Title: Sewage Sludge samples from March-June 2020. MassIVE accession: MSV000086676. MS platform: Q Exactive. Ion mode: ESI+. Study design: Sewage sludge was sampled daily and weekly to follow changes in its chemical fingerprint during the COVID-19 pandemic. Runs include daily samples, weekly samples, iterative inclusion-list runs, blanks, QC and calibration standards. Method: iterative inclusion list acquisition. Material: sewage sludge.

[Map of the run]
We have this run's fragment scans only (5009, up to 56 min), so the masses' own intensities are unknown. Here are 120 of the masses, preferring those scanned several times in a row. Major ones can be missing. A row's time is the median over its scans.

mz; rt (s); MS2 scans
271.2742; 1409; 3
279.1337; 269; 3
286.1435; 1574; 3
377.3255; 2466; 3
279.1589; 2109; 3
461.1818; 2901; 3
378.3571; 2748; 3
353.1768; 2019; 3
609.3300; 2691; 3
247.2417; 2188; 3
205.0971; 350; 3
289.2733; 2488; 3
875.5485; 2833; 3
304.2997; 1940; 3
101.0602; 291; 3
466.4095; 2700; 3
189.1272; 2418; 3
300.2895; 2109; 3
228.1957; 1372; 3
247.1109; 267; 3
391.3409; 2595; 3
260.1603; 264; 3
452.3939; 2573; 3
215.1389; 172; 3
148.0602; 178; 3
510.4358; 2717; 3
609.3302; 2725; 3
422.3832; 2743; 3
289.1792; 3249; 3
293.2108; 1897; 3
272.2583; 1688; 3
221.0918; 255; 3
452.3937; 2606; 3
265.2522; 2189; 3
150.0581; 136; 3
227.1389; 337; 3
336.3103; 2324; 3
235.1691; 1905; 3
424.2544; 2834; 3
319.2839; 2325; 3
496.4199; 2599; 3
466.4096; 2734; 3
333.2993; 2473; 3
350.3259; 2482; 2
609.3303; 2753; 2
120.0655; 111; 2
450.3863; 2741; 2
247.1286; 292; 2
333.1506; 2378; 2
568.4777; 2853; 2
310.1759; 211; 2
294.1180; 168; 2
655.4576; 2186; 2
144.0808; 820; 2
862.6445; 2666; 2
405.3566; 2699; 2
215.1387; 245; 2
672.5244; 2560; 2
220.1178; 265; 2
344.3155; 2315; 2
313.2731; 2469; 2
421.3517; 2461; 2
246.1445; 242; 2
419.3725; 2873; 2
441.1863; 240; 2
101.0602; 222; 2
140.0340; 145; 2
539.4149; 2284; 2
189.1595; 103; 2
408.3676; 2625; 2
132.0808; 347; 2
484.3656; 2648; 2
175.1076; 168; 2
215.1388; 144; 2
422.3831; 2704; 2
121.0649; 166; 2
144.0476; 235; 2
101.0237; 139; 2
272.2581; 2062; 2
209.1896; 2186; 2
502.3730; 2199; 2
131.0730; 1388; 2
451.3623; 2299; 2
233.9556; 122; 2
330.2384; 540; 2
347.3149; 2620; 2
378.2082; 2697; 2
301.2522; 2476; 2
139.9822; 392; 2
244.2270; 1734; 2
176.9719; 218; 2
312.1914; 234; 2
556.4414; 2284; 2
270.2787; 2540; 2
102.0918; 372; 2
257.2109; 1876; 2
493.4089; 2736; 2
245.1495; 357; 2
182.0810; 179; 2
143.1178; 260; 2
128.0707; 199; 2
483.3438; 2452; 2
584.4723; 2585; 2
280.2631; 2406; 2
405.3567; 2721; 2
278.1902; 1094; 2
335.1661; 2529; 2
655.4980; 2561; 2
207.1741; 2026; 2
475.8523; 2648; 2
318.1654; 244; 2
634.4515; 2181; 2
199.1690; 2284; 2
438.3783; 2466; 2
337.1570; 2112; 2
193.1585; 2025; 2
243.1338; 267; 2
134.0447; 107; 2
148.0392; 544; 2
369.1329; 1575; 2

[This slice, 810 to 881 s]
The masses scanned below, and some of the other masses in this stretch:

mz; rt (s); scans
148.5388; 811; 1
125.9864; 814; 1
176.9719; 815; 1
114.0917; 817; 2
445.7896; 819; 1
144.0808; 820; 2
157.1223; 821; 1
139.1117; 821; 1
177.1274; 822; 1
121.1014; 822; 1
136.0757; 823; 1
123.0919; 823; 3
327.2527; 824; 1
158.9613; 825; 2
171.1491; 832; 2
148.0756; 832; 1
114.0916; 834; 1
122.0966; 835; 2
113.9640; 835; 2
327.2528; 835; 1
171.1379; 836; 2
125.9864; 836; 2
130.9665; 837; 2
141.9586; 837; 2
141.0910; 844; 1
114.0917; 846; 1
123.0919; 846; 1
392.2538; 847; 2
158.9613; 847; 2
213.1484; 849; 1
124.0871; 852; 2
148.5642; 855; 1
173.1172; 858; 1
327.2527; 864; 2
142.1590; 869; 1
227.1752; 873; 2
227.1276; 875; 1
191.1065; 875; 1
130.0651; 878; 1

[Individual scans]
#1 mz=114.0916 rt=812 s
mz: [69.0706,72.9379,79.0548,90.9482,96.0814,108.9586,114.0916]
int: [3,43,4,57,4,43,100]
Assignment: Assigned ions: 96.0814 C6H10N+, 79.0548 C6H7+, 69.0706 C5H9+. Best ion formula, uncertain: C6H12NO+. Some main peaks are unassigned, so the spectrum may be mixed.

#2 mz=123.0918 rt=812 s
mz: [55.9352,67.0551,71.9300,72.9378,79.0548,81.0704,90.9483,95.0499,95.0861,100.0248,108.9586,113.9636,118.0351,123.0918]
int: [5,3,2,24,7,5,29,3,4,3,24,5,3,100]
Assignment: Best ion formula, uncertain: C7H11N2+. This spectrum alone may not be enough to confirm it.

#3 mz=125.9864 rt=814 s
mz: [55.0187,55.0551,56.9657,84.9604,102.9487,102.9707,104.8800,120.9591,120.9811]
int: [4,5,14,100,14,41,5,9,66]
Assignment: Likely inorganic or metal-containing ion.

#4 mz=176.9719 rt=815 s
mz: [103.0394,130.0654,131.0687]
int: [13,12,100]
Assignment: No confident match or formula.

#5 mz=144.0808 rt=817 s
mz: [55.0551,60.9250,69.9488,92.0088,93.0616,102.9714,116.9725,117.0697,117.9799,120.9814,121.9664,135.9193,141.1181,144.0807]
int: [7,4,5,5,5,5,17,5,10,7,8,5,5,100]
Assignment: Best ion formula, uncertain: C10H10N+. This spectrum alone may not be enough to confirm it.

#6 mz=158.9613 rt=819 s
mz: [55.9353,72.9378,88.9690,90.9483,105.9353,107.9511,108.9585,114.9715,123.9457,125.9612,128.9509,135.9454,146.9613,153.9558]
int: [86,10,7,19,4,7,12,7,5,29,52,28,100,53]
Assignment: Likely salt cluster ion.

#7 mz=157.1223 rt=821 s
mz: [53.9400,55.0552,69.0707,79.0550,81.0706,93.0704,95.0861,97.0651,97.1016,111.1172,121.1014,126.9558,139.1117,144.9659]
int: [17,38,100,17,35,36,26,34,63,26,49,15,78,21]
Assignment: Fragments: 139.1117 C9H15O+, 97.1016 C7H13+, 69.0707 C5H9+. Ion C9H17O2+, likely [M+H]+ of C9H16O2; structure open. Class: Lactones.
Ranked candidates for C9H16O2 [M+H]+: 0.05 Delta-nonalactone, CCCCC1CCCC(=O)O1; 0.04 5-butan-2-yl-3-methyloxolan-2-one, CCC(C)C1CC(C)C(=O)O1; 0.04 3-methyl-6-propyloxan-2-one, CCCC1CCC(C)C(=O)O1; 0.04 7-ethyl-3-methyloxepan-2-one, CCC1CCCC(C)C(=O)O1; 0.83 other

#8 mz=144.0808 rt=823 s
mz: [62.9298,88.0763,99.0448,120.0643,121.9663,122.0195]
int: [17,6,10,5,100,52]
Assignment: Low-mass fragments fit 99.0448 C5H7O2+.

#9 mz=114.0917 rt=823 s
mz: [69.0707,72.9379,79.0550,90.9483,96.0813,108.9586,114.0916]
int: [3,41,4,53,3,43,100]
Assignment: Fragment formulas: 96.0813 C6H10N+, 79.0550 C6H7+, 69.0707 C5H9+. Best ion formula, uncertain: C6H12NO+. Some main peaks are unassigned, so the spectrum may be mixed.

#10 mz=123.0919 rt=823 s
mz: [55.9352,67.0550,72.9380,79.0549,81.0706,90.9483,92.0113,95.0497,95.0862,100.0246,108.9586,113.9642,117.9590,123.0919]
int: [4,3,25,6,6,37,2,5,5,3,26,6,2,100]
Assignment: Best ion formula, uncertain: C7H11N2+. This spectrum alone may not be enough to confirm it.

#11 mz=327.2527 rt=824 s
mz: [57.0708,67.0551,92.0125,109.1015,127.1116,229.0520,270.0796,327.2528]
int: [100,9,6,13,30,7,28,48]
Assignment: Best ion formula, uncertain: C19H35O4+.

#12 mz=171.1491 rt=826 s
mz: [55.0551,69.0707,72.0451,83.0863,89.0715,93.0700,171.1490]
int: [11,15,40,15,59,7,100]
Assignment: Ion C9H19N2O+, likely [M+H]+ of C9H18N2O; structure open.
Ranked candidates for C9H18N2O [M+H]+: 0.28 3-Cyclohexyl-1,1-dimethylurea, CN(C)C(=O)NC1CCCCC1; 0.72 other

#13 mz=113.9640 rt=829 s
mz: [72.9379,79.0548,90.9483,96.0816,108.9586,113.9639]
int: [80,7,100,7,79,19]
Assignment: Reads as iron adduct ion (FeC2H4NO+).

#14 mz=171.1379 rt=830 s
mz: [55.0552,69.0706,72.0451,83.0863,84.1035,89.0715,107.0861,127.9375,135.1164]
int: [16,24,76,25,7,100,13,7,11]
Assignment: Ion C10H19O2+, likely [M+H]+ of C10H18O2; structure open.

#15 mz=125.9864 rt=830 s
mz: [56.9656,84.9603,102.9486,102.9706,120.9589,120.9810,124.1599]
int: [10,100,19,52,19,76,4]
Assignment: Likely inorganic or metal-containing ion.

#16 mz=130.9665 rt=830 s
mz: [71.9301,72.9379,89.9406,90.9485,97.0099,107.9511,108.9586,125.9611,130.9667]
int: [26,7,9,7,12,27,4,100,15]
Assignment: Likely inorganic or metal-containing ion.

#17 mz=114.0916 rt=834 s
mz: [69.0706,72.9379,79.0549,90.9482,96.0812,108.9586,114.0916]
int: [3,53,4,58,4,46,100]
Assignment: Fragments: 96.0812 C6H10N+, 79.0549 C6H7+. Best ion formula, uncertain: C6H12NO+. Some main peaks are unassigned, so the spectrum may be mixed.

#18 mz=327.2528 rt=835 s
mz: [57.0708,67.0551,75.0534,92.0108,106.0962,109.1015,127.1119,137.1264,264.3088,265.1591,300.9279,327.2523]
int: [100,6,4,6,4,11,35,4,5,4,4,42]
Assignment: Best ion formula, uncertain: C19H35O4+.

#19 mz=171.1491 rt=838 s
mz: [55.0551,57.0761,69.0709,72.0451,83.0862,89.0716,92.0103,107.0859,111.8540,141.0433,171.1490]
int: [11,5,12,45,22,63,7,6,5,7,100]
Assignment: Fragment formulas: 107.0859 C8H11+, 89.0716 C3H9N2O+, 83.0862 C6H11+, 72.0451 C3H6NO+, 69.0709 C5H9+, 55.0551 C4H7+. Ion C9H19N2O+, likely [M+H]+ of C9H18N2O; structure open.
Ranked candidates for C9H18N2O [M+H]+: 0.27 3-Cyclohexyl-1,1-dimethylurea, CN(C)C(=O)NC1CCCCC1; 0.73 other

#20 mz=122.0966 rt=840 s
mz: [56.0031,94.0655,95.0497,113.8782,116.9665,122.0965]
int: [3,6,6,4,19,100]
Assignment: Best ion formula, uncertain: C8H12N+. This scan alone may not settle the call.

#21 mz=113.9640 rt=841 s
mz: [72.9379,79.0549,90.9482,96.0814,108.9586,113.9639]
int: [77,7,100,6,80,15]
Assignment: Reads as iron adduct ion (FeC2H4NO+).

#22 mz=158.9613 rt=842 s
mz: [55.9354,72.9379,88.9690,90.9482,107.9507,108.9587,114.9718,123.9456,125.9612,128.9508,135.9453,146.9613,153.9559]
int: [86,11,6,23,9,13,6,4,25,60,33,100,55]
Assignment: Likely salt cluster ion.

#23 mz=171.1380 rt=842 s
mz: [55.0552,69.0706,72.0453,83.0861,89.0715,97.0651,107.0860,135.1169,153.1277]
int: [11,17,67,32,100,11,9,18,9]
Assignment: Peaks explained: 153.1277 C10H17O+, 135.1169 C10H15+, 97.0651 C6H9O+, 83.0861 C6H11+, 69.0706 C5H9+, 55.0552 C4H7+. Ion C10H19O2+, likely [M+H]+ of C10H18O2; structure open.

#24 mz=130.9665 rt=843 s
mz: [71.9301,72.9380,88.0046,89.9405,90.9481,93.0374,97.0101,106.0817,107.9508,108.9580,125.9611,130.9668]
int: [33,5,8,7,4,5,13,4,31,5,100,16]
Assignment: Likely inorganic or metal-containing ion.

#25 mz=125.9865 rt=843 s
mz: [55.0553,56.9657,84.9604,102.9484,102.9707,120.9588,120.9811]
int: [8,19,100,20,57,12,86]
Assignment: Likely inorganic or metal-containing ion.

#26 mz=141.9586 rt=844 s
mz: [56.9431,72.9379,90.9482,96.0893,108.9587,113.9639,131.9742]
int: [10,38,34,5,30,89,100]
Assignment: Likely inorganic or metal-containing ion.

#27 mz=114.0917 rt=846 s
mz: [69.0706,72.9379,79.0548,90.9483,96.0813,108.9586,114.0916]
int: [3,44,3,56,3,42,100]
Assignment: Fragment formulas: 96.0813 C6H10N+, 79.0548 C6H7+, 69.0706 C5H9+. Best ion formula, uncertain: C6H12NO+. Some main peaks are unassigned, so the spectrum may be mixed.

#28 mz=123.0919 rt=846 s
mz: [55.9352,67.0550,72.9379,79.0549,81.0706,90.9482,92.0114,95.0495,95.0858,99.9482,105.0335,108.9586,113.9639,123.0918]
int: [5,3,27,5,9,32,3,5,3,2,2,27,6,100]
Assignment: Best ion formula, uncertain: C7H11N2+. This spectrum alone may not be enough to confirm it.

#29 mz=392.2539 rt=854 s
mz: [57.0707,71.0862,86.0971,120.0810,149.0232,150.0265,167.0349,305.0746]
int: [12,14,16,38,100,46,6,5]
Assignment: Tentatively Leu-Leu-Phe, CC(C)CC(N)C(=O)NC(CC(C)C)C(=O)NC(Cc1ccccc1)C(=O)O or a related isomer (C21H33N3O4, [M+H]+). Class: Polypeptides. This scan alone may not settle the call.
Ranked candidates for C21H33N3O4 [M+H]+: 0.21 Leu-Leu-Phe, CC(C)CC(N)C(=O)NC(CC(C)C)C(=O)NC(Cc1ccccc1)C(=O)O; 0.09 Leu-Ile-Phe, CCC(C)C(NC(=O)C(N)CC(C)C)C(=O)NC(Cc1ccccc1)C(=O)O; 0.05 Ile-Leu-Phe, CCC(C)C(N)C(=O)NC(CC(C)C)C(=O)NC(Cc1ccccc1)C(=O)O; 0.05 Ile-Ile-Phe, CCC(C)C(N)C(=O)NC(C(=O)NC(Cc1ccccc1)C(=O)O)C(C)CC; 0.60 other

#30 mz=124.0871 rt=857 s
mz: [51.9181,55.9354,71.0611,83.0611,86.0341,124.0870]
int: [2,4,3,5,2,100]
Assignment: Best ion formula, uncertain: C6H10N3+.

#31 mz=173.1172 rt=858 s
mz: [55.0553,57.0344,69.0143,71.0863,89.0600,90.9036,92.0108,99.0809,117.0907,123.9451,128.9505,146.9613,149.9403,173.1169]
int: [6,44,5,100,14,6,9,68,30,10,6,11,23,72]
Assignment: Composition C9H17O3+; not identified further.
Ranked candidates: 0.28 [(2R)-2,3-dihydroxypropyl] hexanoate, CCCCCC(=O)OCC(O)CO as [M+H-H2O]+; 0.07 oxiran-2-ylmethyl hexanoate, CCCCCC(=O)OCC1CO1 as [M+H]+; 0.65 other

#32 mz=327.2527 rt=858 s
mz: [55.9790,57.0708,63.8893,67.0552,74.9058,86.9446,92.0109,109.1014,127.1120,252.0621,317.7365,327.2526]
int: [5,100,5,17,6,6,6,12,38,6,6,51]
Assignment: Best ion formula, uncertain: C19H35O4+.

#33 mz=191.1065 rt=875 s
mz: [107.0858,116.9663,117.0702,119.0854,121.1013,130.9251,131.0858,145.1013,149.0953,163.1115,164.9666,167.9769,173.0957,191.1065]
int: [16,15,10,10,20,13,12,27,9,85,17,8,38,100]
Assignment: Fragment formulas: 173.0957 C12H13O+, 163.1115 C11H15O+, 145.1013 C11H13+, 131.0858 C10H11+, 121.1013 C9H13+, 107.0858 C8H11+. Composition C12H15O2+; not identified further.

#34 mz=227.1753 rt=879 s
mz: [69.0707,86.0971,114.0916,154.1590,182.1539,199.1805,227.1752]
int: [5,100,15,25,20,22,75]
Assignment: Composition C12H23N2O2+; not identified further. Class: Carboxylic acids and derivatives.

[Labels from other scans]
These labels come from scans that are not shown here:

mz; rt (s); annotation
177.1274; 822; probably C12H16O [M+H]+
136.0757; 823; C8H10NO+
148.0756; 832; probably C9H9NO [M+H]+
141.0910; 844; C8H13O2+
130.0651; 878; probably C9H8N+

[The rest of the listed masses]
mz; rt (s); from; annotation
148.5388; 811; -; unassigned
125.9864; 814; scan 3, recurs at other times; probably an inorganic or metal-containing ion (perhaps background, or a peak's tail)
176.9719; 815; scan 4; unassigned
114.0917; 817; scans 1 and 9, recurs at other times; tentatively C6H12NO+ (the spectrum may be mixed) (perhaps background, or a peak's tail)
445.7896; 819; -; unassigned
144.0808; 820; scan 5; tentatively C10H10N+
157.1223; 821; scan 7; probably C9H16O2 [M+H]+
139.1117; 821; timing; probably [M+H-H2O]+ of the molecule that gives 157.1223 (C9H16O2)
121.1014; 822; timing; probably [M+H-2H2O]+ of the molecule that gives 157.1223 (C9H16O2)
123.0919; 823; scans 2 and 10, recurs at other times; tentatively C7H11N2+ (perhaps background, or a peak's tail)
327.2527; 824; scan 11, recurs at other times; tentatively C19H35O4+ (perhaps background, or a peak's tail)
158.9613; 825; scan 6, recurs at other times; probably a salt cluster ion (perhaps background, or a peak's tail)
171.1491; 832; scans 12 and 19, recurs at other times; probably C9H18N2O [M+H]+ (perhaps background, or a peak's tail)
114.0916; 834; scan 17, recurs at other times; tentatively C6H12NO+ (the spectrum may be mixed) (perhaps background, or a peak's tail)
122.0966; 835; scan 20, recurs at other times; tentatively C8H12N+ (perhaps background, or a peak's tail)
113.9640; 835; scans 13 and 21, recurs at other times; probably an iron adduct ion (perhaps background, or a peak's tail)
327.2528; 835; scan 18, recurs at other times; tentatively C19H35O4+ (perhaps background, or a peak's tail)
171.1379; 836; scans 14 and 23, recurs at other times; probably C10H18O2 [M+H]+ (perhaps background, or a peak's tail)
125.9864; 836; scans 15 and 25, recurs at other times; probably an inorganic or metal-containing ion (perhaps background, or a peak's tail)
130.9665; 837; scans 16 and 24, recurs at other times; probably an inorganic or metal-containing ion (perhaps background, or a peak's tail)
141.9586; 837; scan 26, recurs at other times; probably an inorganic or metal-containing ion (perhaps background, or a peak's tail)
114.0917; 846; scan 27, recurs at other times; tentatively C6H12NO+ (the spectrum may be mixed) (perhaps background, or a peak's tail)
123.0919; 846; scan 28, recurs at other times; tentatively C7H11N2+ (perhaps background, or a peak's tail)
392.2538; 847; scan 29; tentatively Leu-Leu-Phe or an isomer, C21H33N3O4 [M+H]+
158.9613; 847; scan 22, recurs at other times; probably a salt cluster ion (perhaps background, or a peak's tail)
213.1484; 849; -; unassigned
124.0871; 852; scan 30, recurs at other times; tentatively C6H10N3+ (perhaps background, or a peak's tail)
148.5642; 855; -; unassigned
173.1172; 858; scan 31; C9H17O3+
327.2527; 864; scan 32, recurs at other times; tentatively C19H35O4+ (perhaps background, or a peak's tail)
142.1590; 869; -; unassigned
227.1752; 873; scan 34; C12H23N2O2+
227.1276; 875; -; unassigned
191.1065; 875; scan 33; C12H15O2+

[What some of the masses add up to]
- At 821 s, 3 masses probably come from one molecule, C9H16O2: 157.1223 [M+H]+, 139.1117 [M+H-H2O]+ and 121.1014 [M+H-2H2O]+.